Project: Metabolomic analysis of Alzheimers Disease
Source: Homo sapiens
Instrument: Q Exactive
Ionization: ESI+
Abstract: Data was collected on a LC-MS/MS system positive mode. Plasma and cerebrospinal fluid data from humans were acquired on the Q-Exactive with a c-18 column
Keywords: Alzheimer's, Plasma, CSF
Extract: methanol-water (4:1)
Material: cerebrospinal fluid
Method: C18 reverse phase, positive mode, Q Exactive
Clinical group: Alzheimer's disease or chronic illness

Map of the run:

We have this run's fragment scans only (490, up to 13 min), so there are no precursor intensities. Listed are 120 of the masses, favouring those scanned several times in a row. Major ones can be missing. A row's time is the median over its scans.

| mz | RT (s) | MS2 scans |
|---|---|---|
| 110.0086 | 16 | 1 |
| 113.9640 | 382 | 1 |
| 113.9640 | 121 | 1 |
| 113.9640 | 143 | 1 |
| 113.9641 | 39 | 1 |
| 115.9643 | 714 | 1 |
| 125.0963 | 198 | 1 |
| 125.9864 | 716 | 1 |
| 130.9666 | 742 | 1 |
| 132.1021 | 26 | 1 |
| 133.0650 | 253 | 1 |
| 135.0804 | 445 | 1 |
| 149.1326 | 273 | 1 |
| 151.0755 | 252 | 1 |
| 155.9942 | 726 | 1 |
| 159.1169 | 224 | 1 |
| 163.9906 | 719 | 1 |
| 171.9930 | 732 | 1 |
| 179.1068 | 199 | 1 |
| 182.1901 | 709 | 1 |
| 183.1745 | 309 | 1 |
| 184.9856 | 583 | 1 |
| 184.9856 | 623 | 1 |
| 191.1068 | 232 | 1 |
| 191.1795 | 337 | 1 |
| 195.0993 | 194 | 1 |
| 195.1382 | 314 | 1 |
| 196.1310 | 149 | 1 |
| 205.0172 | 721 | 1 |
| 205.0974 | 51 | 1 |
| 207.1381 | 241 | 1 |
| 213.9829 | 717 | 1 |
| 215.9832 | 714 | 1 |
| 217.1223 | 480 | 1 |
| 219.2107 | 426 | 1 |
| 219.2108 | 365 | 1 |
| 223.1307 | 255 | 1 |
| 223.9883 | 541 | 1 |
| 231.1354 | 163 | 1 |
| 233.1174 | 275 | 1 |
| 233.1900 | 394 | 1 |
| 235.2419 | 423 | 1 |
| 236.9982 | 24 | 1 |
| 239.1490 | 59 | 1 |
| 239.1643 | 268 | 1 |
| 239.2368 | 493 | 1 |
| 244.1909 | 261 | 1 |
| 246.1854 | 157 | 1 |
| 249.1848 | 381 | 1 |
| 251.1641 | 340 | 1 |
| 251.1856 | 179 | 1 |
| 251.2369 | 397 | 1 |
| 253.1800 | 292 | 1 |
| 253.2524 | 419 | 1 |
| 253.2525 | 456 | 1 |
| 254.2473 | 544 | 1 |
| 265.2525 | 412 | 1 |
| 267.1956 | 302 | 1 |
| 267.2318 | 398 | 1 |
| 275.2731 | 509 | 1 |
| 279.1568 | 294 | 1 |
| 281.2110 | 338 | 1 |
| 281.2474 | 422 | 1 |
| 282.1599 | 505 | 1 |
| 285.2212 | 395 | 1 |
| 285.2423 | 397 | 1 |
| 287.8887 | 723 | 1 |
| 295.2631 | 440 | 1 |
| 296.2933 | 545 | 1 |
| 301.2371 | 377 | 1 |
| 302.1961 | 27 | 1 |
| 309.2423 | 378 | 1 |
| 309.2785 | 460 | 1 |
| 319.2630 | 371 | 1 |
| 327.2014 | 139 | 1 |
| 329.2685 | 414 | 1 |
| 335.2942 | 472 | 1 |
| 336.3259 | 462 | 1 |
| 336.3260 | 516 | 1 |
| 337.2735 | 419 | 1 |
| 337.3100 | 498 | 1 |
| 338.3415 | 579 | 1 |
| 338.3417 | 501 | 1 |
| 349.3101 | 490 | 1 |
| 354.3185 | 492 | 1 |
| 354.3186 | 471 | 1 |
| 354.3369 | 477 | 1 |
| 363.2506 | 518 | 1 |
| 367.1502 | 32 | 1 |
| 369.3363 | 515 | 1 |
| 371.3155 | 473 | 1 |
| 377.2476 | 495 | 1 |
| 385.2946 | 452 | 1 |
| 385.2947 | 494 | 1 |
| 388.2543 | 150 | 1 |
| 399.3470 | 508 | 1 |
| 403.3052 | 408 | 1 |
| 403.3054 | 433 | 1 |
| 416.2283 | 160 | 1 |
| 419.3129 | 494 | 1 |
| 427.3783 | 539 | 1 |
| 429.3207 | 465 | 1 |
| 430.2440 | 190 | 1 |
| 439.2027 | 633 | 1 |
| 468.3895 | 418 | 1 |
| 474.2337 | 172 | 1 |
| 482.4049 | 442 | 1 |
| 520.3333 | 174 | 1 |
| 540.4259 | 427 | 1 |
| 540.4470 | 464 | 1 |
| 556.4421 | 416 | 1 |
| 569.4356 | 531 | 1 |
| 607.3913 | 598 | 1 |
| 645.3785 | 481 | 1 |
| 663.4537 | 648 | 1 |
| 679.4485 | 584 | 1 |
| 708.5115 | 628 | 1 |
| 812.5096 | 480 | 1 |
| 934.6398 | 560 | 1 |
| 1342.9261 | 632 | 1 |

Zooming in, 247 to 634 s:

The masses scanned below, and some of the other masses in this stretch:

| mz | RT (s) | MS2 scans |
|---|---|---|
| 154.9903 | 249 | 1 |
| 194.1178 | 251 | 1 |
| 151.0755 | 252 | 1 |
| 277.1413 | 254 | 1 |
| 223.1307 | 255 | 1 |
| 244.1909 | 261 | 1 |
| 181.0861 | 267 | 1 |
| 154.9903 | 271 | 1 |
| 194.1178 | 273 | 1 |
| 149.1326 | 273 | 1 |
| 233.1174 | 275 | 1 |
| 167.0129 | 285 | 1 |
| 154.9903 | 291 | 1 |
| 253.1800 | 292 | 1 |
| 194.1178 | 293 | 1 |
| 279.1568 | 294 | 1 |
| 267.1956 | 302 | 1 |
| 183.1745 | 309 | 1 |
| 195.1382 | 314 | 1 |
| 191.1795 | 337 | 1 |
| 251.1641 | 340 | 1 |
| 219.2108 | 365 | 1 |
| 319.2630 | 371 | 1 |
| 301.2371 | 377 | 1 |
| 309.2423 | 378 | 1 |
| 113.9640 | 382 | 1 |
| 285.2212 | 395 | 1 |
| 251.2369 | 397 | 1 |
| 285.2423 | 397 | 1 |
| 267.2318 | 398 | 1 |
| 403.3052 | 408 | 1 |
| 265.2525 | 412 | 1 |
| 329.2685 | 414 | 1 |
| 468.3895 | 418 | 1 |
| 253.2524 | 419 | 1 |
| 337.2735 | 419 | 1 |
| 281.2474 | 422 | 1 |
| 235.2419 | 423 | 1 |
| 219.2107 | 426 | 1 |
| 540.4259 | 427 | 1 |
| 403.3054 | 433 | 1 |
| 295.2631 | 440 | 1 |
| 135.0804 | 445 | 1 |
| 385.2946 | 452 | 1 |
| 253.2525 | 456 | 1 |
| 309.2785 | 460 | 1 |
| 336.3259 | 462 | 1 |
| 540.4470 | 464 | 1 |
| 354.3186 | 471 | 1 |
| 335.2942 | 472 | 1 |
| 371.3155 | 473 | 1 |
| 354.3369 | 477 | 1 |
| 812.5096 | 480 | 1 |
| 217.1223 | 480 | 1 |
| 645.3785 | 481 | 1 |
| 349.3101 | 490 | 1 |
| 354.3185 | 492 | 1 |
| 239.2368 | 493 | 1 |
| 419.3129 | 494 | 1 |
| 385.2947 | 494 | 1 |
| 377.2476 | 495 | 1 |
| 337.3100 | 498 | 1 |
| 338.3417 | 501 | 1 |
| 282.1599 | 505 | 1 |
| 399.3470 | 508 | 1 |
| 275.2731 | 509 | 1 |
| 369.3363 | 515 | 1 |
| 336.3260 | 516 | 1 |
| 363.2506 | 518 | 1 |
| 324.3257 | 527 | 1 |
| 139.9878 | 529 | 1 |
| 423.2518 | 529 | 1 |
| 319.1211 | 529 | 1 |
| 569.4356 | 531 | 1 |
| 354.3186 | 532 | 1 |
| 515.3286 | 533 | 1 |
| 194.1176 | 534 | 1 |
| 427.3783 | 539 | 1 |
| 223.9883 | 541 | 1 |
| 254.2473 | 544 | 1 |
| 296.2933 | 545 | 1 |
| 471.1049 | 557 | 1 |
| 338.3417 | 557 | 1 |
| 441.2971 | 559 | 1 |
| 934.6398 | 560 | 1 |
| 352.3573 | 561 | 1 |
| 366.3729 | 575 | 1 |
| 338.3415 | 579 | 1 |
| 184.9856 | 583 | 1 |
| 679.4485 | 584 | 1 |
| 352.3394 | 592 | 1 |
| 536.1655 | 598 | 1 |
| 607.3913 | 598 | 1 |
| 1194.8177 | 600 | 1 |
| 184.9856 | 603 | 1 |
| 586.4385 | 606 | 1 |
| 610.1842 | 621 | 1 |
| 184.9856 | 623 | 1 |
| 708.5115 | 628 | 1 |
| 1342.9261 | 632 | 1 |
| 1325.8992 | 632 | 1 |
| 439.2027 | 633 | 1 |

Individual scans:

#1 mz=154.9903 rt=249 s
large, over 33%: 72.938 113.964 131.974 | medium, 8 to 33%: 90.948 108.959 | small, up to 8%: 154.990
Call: Likely inorganic or metal-containing ion. Estimated probability 0.80.

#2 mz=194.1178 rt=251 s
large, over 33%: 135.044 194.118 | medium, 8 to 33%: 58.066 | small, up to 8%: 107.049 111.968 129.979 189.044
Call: [M]+ of C11H16NO2; best candidate, uncertain: (4-carboxyphenyl)methyl-trimethylazanium, C[N+](C)(C)Cc1ccc(C(=O)O)cc1. Estimated probability 0.58.
Chance of each structure for C11H16NO2 [M]+: (4-carboxyphenyl)methyl-trimethylazanium, C[N+](C)(C)Cc1ccc(C(=O)O)cc1: 0.58; (3-carboxyphenyl)methyl-trimethylazanium, C[N+](C)(C)Cc1cccc(C(=O)O)c1: 0.06; other: 0.36
Peak assignments: m/z 58.066 C3H8N+; m/z 107.049 C7H7O+ (loss of C4H9NO); m/z 135.044 C8H7O2+ (loss of C3H9N); m/z 194.118 C11H16NO2+ (precursor)

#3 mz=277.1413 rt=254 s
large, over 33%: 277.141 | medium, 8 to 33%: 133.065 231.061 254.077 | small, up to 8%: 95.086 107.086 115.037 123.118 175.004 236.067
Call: Low-mass fragments fit 123.118 C9H15+, 107.086 C8H11+, 95.086 C7H11+.

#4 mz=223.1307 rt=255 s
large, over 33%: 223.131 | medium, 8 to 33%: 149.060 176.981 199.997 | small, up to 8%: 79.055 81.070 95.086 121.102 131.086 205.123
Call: Low-mass fragments fit 95.086 C7H11+, 81.070 C6H9+.

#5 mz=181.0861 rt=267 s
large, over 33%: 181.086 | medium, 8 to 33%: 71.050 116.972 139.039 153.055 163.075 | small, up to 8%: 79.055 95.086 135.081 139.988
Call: C10H13O3+; most likely C10H12O3 as [M+H]+. No structure assigned. Estimated probability 0.79.
Chance of each structure for C10H12O3 [M+H]+: 1-(2,4-Dihydroxyphenyl)-1-butanone, CCCC(=O)c1ccc(O)cc1O: 0.07; 4-hydroxy-6-[(E)-pent-1-enyl]pyran-2-one, CCCC=Cc1cc(O)cc(=O)o1: 0.05; other: 0.88
Peak assignments: m/z 71.050 C4H7O+; m/z 79.055 C6H7+; m/z 95.086 C7H11+ (loss of C3H2O3); m/z 135.081 C9H11O+ (loss of CH2O2); m/z 139.039 C7H7O3+ (loss of C3H6); m/z 153.055 C8H9O3+ (loss of C2H4); m/z 163.075 C10H11O2+ (loss of H2O); m/z 181.086 C10H13O3+ (precursor)

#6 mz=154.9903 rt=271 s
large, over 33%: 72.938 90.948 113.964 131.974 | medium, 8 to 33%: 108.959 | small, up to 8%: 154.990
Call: Likely inorganic or metal-containing ion. Estimated probability 0.80.

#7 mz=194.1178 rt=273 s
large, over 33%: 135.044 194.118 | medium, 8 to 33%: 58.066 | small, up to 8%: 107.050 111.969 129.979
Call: [M]+ of C11H16NO2; best candidate, uncertain: (4-carboxyphenyl)methyl-trimethylazanium, C[N+](C)(C)Cc1ccc(C(=O)O)cc1. Estimated probability 0.58.
Chance of each structure for C11H16NO2 [M]+: (4-carboxyphenyl)methyl-trimethylazanium, C[N+](C)(C)Cc1ccc(C(=O)O)cc1: 0.58; (3-carboxyphenyl)methyl-trimethylazanium, C[N+](C)(C)Cc1cccc(C(=O)O)c1: 0.06; other: 0.36
Peak assignments: m/z 58.066 C3H8N+; m/z 107.050 C7H7O+ (loss of C4H9NO); m/z 135.044 C8H7O2+ (loss of C3H9N); m/z 194.118 C11H16NO2+ (precursor)

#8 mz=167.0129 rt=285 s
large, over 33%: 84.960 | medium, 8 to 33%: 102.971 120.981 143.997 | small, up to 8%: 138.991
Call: Likely inorganic or metal-containing ion. Estimated probability 0.80.

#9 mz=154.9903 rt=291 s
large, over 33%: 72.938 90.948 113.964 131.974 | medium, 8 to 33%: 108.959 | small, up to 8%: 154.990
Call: Likely inorganic or metal-containing ion. Estimated probability 0.80.

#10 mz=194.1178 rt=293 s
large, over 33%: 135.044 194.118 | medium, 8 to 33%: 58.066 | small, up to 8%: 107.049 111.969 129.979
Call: [M]+ of C11H16NO2; best candidate, uncertain: (4-carboxyphenyl)methyl-trimethylazanium, C[N+](C)(C)Cc1ccc(C(=O)O)cc1. Estimated probability 0.58.
Chance of each structure for C11H16NO2 [M]+: (4-carboxyphenyl)methyl-trimethylazanium, C[N+](C)(C)Cc1ccc(C(=O)O)cc1: 0.58; (3-carboxyphenyl)methyl-trimethylazanium, C[N+](C)(C)Cc1cccc(C(=O)O)c1: 0.06; other: 0.36
Peak assignments: m/z 58.066 C3H8N+; m/z 107.049 C7H7O+ (loss of C4H9NO); m/z 135.044 C8H7O2+ (loss of C3H9N); m/z 194.118 C11H16NO2+ (precursor)

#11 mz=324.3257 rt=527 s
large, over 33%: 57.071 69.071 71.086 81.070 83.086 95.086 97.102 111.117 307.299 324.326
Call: Probably FA 21:1 amide, C21H41NO, as [M+H]+. Estimated probability 0.75.
Peak assignments: m/z 57.071 C4H9+; m/z 69.071 C5H9+; m/z 71.086 C5H11+; m/z 81.070 C6H9+; m/z 83.086 C6H11+; m/z 95.086 C7H11+; m/z 97.102 C7H13+; m/z 111.117 C8H15+; m/z 324.326 C21H42NO+ (precursor)

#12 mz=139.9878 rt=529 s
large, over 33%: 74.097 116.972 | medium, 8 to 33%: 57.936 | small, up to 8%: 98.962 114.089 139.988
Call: Likely inorganic or metal-containing ion. Estimated probability 0.80.

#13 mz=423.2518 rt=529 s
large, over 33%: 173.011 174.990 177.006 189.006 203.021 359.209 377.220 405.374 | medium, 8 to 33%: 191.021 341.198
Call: No confident match or formula.

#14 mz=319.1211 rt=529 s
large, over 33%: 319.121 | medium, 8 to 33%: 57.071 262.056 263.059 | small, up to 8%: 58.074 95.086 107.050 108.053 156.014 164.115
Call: Mass differences fit C4H8 to 263.059. Low-mass fragments fit 107.050 C7H7O+, 95.086 C7H11+, 57.071 C4H9+.

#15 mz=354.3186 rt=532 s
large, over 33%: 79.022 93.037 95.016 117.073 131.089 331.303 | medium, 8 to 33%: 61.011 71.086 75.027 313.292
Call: Low-mass fragments fit 71.086 C5H11+.

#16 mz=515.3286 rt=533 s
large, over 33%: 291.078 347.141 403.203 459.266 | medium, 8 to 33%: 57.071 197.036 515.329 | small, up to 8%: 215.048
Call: C31H48O4P+; most likely C31H47O4P as [M+H]+. No structure assigned. Estimated probability 0.83.
Peak assignments: m/z 57.071 C4H9+; m/z 197.036 C9H10O3P+; m/z 215.048 C9H12O4P+; m/z 291.078 C15H16O4P+; m/z 347.141 C19H24O4P+; m/z 403.203 C23H32O4P+; m/z 459.266 C27H40O4P+ (loss of C4H8); m/z 515.329 C31H48O4P+ (precursor)

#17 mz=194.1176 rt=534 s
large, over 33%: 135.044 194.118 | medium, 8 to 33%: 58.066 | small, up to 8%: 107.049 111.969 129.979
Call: [M]+ of C11H16NO2; best candidate, uncertain: (4-carboxyphenyl)methyl-trimethylazanium, C[N+](C)(C)Cc1ccc(C(=O)O)cc1. Estimated probability 0.58.
Chance of each structure for C11H16NO2 [M]+: (4-carboxyphenyl)methyl-trimethylazanium, C[N+](C)(C)Cc1ccc(C(=O)O)cc1: 0.58; (3-carboxyphenyl)methyl-trimethylazanium, C[N+](C)(C)Cc1cccc(C(=O)O)c1: 0.06; other: 0.36
Peak assignments: m/z 58.066 C3H8N+; m/z 107.049 C7H7O+ (loss of C4H9NO); m/z 135.044 C8H7O2+ (loss of C3H9N); m/z 194.118 C11H16NO2+ (precursor)

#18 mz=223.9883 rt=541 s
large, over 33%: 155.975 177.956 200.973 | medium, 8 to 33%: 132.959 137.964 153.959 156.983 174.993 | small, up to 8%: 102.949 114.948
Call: Likely inorganic or metal-containing ion. Estimated probability 0.80.

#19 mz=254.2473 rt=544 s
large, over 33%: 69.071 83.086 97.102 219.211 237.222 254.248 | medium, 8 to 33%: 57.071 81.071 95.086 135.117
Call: C16H32NO+; most likely C16H31NO as [M+H]+. No structure assigned. Estimated probability 0.75.
Peak assignments: m/z 57.071 C4H9+; m/z 69.071 C5H9+; m/z 81.071 C6H9+; m/z 83.086 C6H11+; m/z 95.086 C7H11+; m/z 97.102 C7H13+; m/z 135.117 C10H15+; m/z 219.211 C16H27+ (loss of H2O + NH3); m/z 237.222 C16H29O+ (loss of NH3); m/z 254.248 C16H32NO+ (precursor)

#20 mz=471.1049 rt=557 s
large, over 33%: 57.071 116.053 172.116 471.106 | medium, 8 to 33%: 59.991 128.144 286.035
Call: Reads as aluminium adduct ion (AlC17H25O12Na+). Estimated probability 0.61.

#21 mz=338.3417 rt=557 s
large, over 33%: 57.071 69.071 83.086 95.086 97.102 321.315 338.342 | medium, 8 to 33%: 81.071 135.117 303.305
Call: C22H44NO+; most likely C22H43NO as [M+H]+. No structure assigned. Estimated probability 0.96. Likely class: Fatty Acyls.
Peak assignments: m/z 57.071 C4H9+; m/z 69.071 C5H9+; m/z 81.071 C6H9+; m/z 83.086 C6H11+; m/z 95.086 C7H11+; m/z 97.102 C7H13+; m/z 135.117 C10H15+; m/z 303.305 C22H39+ (loss of H2O + NH3); m/z 321.315 C22H41O+ (loss of NH3); m/z 338.342 C22H44NO+ (precursor)

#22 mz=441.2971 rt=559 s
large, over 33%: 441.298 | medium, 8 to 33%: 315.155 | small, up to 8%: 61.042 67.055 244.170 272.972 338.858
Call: C26H42NaO4+; most likely C26H42O4 as [M+Na]+. No structure assigned.

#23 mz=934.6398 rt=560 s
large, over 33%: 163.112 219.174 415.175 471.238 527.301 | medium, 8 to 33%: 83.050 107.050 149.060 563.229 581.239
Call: [M+NH4]+ of C56H84O10; best candidate, uncertain: CC(C)(C)c1cc(CCC(=O)OCC(CO)(COC(=O)CCc2cc(C(C)(C)C)c(O)c(C(C)(C)C)c2)COC(=O)CCc2cc(C(C)(C)C)c(O)c(C(C)(C)C)c2)cc(C(C)(C)C)c1O. Estimated probability 0.66. Likely class: Benzene and substituted derivatives.
Chance of each structure for C56H84O10 [M+NH4]+: CC(C)(C)c1cc(CCC(=O)OCC(CO)(COC(=O)CCc2cc(C(C)(C)C)c(O)c(C(C)(C)C)c2)COC(=O)CCc2cc(C(C)(C)C)c(O)c(C(C)(C)C)c2)cc(C(C)(C)C)c1O: 0.66; other: 0.34
Peak assignments: m/z 83.050 C5H7O+; m/z 107.050 C7H7O+; m/z 149.060 C9H9O2+; m/z 163.112 C11H15O+; m/z 219.174 C15H23O+; m/z 415.175 C23H27O7+; m/z 471.238 C27H35O7+; m/z 527.301 C31H43O7+; m/z 581.239 C32H37O10+

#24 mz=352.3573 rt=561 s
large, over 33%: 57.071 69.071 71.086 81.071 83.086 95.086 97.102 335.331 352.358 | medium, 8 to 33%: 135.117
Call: C23H46NO+; most likely C23H45NO as [M+H]+. No structure assigned. Estimated probability 0.93. Likely class: Fatty Acyls.
Peak assignments: m/z 57.071 C4H9+; m/z 69.071 C5H9+; m/z 71.086 C5H11+; m/z 81.071 C6H9+; m/z 83.086 C6H11+; m/z 95.086 C7H11+; m/z 97.102 C7H13+; m/z 135.117 C10H15+; m/z 335.331 C23H43O+ (loss of NH3); m/z 352.358 C23H46NO+ (precursor)

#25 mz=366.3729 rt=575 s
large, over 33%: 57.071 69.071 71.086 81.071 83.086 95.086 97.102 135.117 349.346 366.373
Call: C24H48NO+; most likely C24H47NO as [M+H]+. No structure assigned. Estimated probability 0.95. Likely class: Fatty Acyls.
Peak assignments: m/z 57.071 C4H9+; m/z 69.071 C5H9+; m/z 71.086 C5H11+; m/z 81.071 C6H9+; m/z 83.086 C6H11+; m/z 95.086 C7H11+; m/z 97.102 C7H13+; m/z 135.117 C10H15+; m/z 366.373 C24H48NO+ (precursor)

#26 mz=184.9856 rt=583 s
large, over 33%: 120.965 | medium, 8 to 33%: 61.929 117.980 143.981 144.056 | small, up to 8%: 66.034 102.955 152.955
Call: Likely inorganic or metal-containing ion. Estimated probability 0.80.

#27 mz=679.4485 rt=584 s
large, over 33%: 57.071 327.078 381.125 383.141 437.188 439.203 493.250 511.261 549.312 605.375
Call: Low-mass fragments fit 57.071 C4H9+. Tentative formulas, best first: C44H59N2O4+ 0.16.

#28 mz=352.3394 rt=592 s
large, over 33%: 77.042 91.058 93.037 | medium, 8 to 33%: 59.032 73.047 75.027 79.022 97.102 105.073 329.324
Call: Low-mass fragments fit 97.102 C7H13+.

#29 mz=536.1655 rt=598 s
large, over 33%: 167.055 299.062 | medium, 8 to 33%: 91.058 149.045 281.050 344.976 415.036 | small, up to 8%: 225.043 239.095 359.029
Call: Likely siloxane background ion. Estimated probability 0.95.

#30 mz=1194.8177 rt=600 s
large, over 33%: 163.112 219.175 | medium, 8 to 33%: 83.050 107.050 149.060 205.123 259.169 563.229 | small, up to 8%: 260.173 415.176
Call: [M+NH4]+ of C73H108O12, probably Antioxidant 1010, CC(C)(C)c1cc(CCC(=O)OCC(COC(=O)CCc2cc(C(C)(C)C)c(O)c(C(C)(C)C)c2)(COC(=O)CCc2cc(C(C)(C)C)c(O)c(C(C)(C)C)c2)COC(=O)CCc2cc(C(C)(C)C)c(O)c(C(C)(C)C)c2)cc(C(C)(C)C)c1O. Estimated probability 0.83.
Chance of each structure for C73H108O12 [M+NH4]+: Antioxidant 1010, CC(C)(C)c1cc(CCC(=O)OCC(COC(=O)CCc2cc(C(C)(C)C)c(O)c(C(C)(C)C)c2)(COC(=O)CCc2cc(C(C)(C)C)c(O)c(C(C)(C)C)c2)COC(=O)CCc2cc(C(C)(C)C)c(O)c(C(C)(C)C)c2)cc(C(C)(C)C)c1O: 0.83; other: 0.17
Peak assignments: m/z 83.050 C5H7O+; m/z 107.050 C7H7O+ hydroxybenzyl; m/z 149.060 C9H9O2+; m/z 163.112 C11H15O+; m/z 205.123 C13H17O2+; m/z 219.175 C15H23O+ (*Cc1cc(C(C)(C)C)c(O)c(C(C)(C)C)c1); m/z 415.176 C23H27O7+

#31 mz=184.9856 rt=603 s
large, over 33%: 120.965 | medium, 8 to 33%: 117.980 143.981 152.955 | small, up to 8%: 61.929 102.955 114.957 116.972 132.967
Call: Likely inorganic or metal-containing ion. Estimated probability 0.80.

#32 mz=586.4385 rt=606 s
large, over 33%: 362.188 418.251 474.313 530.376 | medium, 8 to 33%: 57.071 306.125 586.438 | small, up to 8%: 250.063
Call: C36H61NO3P+; most likely C36H60NO3P as [M+H]+. No structure assigned. Estimated probability 0.83. Likely class: Benzene and substituted derivatives.
Chance of each structure for C36H60NO3P [M+H]+: CCCCN(CCCC)P(=O)(Oc1ccc(C(C)(C)C)cc1C(C)(C)C)Oc1ccc(C(C)(C)C)cc1C(C)(C)C (in silico): 0.11; CC(C)(C)c1cc(C(C)(C)C)c(OP(N)(=O)Oc2c(C(C)(C)C)cc(C(C)(C)C)cc2C(C)(C)C)c(C(C)(C)C)c1 (in silico): 0.03; other: 0.86
Peak assignments: m/z 57.071 C4H9+; m/z 362.188 C20H29NO3P+; m/z 418.251 C24H37NO3P+; m/z 474.313 C28H45NO3P+; m/z 530.376 C32H53NO3P+ (loss of C4H8); m/z 586.438 C36H61NO3P+ (precursor)

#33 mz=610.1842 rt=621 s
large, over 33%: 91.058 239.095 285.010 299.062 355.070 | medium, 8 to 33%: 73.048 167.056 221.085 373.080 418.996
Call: Likely siloxane background ion. Estimated probability 0.95.

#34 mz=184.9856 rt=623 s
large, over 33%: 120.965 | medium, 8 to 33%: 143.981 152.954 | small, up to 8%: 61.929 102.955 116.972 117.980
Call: Likely inorganic or metal-containing ion. Estimated probability 0.80.

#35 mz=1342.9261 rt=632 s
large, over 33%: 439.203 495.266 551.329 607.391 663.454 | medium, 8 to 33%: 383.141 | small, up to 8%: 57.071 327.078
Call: [2M+NH4]+ of C42H63O4P, probably Tris(2,4-di-tert-butylphenyl)phosphate, CC(C)(C)c1ccc(OP(=O)(Oc2ccc(C(C)(C)C)cc2C(C)(C)C)Oc2ccc(C(C)(C)C)cc2C(C)(C)C)c(C(C)(C)C)c1. Estimated probability 0.80. Likely class: Organic phosphoric acids and derivatives. Another ion of the same compound would help confirm this.
Peak assignments: m/z 57.071 C4H9+ (*C(C)(C)C)

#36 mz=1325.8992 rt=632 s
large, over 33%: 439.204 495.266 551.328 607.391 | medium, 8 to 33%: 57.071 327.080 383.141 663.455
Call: Comes out with scan 35, and together they fit one molecule, C42H63O4P, as [2M+NH4]+ there and [2M+H]+ here. [2M+H]+ of C42H63O4P, probably Tris(2,4-di-tert-butylphenyl)phosphate, CC(C)(C)c1ccc(OP(=O)(Oc2ccc(C(C)(C)C)cc2C(C)(C)C)Oc2ccc(C(C)(C)C)cc2C(C)(C)C)c(C(C)(C)C)c1. Estimated probability 0.79. Likely class: Organic phosphoric acids and derivatives. Another ion of the same compound would help confirm this.
Peak assignments: m/z 57.071 C4H9+ (*C(C)(C)C); m/z 327.080 C18H16O4P+

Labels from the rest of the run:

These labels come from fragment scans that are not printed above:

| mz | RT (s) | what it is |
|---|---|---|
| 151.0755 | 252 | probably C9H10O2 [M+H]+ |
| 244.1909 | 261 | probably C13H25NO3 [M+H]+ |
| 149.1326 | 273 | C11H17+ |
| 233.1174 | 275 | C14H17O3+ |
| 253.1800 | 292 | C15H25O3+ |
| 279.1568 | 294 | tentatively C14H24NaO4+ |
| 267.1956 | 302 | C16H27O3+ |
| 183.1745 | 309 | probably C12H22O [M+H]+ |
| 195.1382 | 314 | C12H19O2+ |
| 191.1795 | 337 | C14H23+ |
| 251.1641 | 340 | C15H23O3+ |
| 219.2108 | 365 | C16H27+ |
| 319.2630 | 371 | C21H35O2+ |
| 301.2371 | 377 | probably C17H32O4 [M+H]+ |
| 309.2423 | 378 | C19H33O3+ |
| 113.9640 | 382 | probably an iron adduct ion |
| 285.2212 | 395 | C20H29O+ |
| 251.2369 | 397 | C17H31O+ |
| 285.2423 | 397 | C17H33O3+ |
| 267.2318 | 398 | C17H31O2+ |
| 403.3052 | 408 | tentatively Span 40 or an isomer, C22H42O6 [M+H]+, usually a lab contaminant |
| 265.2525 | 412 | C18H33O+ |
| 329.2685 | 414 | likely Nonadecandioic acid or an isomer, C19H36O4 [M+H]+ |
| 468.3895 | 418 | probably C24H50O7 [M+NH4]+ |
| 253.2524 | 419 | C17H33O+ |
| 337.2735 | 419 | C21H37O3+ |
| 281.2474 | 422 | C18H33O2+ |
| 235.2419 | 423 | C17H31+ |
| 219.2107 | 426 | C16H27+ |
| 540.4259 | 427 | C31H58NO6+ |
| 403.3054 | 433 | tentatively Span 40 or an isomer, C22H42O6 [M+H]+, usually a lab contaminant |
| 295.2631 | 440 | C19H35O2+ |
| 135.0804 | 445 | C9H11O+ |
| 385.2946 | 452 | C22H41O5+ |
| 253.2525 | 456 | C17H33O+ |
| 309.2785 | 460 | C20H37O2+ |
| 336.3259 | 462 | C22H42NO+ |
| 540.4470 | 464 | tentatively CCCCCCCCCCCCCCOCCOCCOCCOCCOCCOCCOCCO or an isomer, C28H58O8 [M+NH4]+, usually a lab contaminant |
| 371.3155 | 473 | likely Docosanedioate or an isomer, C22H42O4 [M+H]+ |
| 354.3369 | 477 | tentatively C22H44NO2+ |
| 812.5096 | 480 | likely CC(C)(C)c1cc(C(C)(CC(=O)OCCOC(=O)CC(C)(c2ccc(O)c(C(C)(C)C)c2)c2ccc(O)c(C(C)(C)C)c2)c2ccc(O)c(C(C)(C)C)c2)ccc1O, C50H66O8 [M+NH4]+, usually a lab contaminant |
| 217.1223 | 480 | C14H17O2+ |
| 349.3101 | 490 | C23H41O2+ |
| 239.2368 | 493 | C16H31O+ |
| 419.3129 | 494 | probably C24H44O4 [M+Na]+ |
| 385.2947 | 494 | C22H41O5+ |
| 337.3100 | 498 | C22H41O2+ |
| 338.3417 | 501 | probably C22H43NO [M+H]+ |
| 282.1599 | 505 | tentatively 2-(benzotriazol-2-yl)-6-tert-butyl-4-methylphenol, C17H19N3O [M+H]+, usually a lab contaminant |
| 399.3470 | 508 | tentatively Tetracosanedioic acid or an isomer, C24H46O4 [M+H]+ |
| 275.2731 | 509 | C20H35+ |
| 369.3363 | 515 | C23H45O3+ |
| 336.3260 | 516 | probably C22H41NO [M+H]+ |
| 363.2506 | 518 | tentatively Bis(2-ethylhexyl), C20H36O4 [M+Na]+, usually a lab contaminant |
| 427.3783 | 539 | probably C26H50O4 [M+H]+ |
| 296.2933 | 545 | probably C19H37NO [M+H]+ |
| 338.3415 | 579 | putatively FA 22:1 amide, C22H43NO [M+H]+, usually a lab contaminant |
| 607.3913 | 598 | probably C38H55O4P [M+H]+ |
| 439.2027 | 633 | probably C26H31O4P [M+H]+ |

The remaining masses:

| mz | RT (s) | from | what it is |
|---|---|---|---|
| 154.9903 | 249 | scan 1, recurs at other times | probably an inorganic or metal-containing ion (perhaps background, or a peak's tail) |
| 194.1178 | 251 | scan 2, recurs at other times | tentatively (4-carboxyphenyl)methyl-trimethylazanium, C11H16NO2 [M]+, usually a lab contaminant (perhaps background, or a peak's tail) |
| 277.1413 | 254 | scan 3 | no label |
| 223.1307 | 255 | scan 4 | no label |
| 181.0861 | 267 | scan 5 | probably C10H12O3 [M+H]+ |
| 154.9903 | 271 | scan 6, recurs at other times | probably an inorganic or metal-containing ion (perhaps background, or a peak's tail) |
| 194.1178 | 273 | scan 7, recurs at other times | tentatively (4-carboxyphenyl)methyl-trimethylazanium, C11H16NO2 [M]+, usually a lab contaminant (perhaps background, or a peak's tail) |
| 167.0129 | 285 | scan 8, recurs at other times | probably an inorganic or metal-containing ion (perhaps background, or a peak's tail) |
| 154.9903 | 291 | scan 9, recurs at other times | probably an inorganic or metal-containing ion (perhaps background, or a peak's tail) |
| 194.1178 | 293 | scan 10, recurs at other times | tentatively (4-carboxyphenyl)methyl-trimethylazanium, C11H16NO2 [M]+, usually a lab contaminant (perhaps background, or a peak's tail) |
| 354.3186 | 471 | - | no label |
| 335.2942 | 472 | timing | probably [M+H-2H2O]+ of the molecule that gives 371.3155 (likely Docosanedioate or an isomer) |
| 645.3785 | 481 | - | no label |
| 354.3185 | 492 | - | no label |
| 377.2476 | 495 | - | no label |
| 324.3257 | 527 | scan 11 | likely FA 21:1 amide, C21H41NO [M+H]+ |
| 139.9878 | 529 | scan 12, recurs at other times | probably an inorganic or metal-containing ion (perhaps background, or a peak's tail) |
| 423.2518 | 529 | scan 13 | no label |
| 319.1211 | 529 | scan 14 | no label |
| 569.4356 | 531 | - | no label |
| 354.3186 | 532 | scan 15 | no label |
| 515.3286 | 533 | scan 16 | probably C31H47O4P [M+H]+ |
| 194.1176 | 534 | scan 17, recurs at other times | tentatively (4-carboxyphenyl)methyl-trimethylazanium, C11H16NO2 [M]+, usually a lab contaminant (perhaps background, or a peak's tail) |
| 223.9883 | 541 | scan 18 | probably an inorganic or metal-containing ion |
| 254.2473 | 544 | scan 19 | probably C16H31NO [M+H]+ |
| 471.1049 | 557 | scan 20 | probably an aluminium adduct ion |
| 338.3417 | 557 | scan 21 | probably C22H43NO [M+H]+ |
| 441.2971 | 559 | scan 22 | probably C26H42O4 [M+Na]+ |
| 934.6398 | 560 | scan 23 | tentatively CC(C)(C)c1cc(CCC(=O)OCC(CO)(COC(=O)CCc2cc(C(C)(C)C)c(O)c(C(C)(C)C)c2)COC(=O)CCc2cc(C(C)(C)C)c(O)c(C(C)(C)C)c2)cc(C(C)(C)C)c1O, C56H84O10 [M+NH4]+, usually a lab contaminant |
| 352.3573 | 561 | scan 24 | probably C23H45NO [M+H]+ |
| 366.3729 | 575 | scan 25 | probably C24H47NO [M+H]+ |
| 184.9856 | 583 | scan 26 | probably an inorganic or metal-containing ion |
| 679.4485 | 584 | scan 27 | no label |
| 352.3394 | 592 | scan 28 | no label |
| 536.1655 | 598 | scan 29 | probably a siloxane background ion |
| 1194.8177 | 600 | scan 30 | likely Antioxidant 1010, C73H108O12 [M+NH4]+, usually a lab contaminant |
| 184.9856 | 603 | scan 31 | probably an inorganic or metal-containing ion |
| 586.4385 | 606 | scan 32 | probably C36H60NO3P [M+H]+ |
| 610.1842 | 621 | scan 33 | probably a siloxane background ion |
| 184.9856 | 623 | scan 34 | probably an inorganic or metal-containing ion |
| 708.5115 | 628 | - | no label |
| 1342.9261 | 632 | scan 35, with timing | probably [2M+NH4]+ of the molecule that gives 1325.8992 (likely Tris(2,4-di-tert-butylphenyl)phosphate), usually a lab contaminant |
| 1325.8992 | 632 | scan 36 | likely Tris(2,4-di-tert-butylphenyl)phosphate, C42H63O4P [2M+H]+, usually a lab contaminant |

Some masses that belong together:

- At 473 s, 2 masses probably come from one molecule, likely Docosanedioate or an isomer (C22H42O4): 371.3155 [M+H]+ and 335.2942 [M+H-2H2O]+.
- At 632 s, 2 masses probably come from one molecule, likely Tris(2,4-di-tert-butylphenyl)phosphate (C42H63O4P), usually a lab contaminant: 1325.8992 [2M+H]+ and 1342.9261 [2M+NH4]+.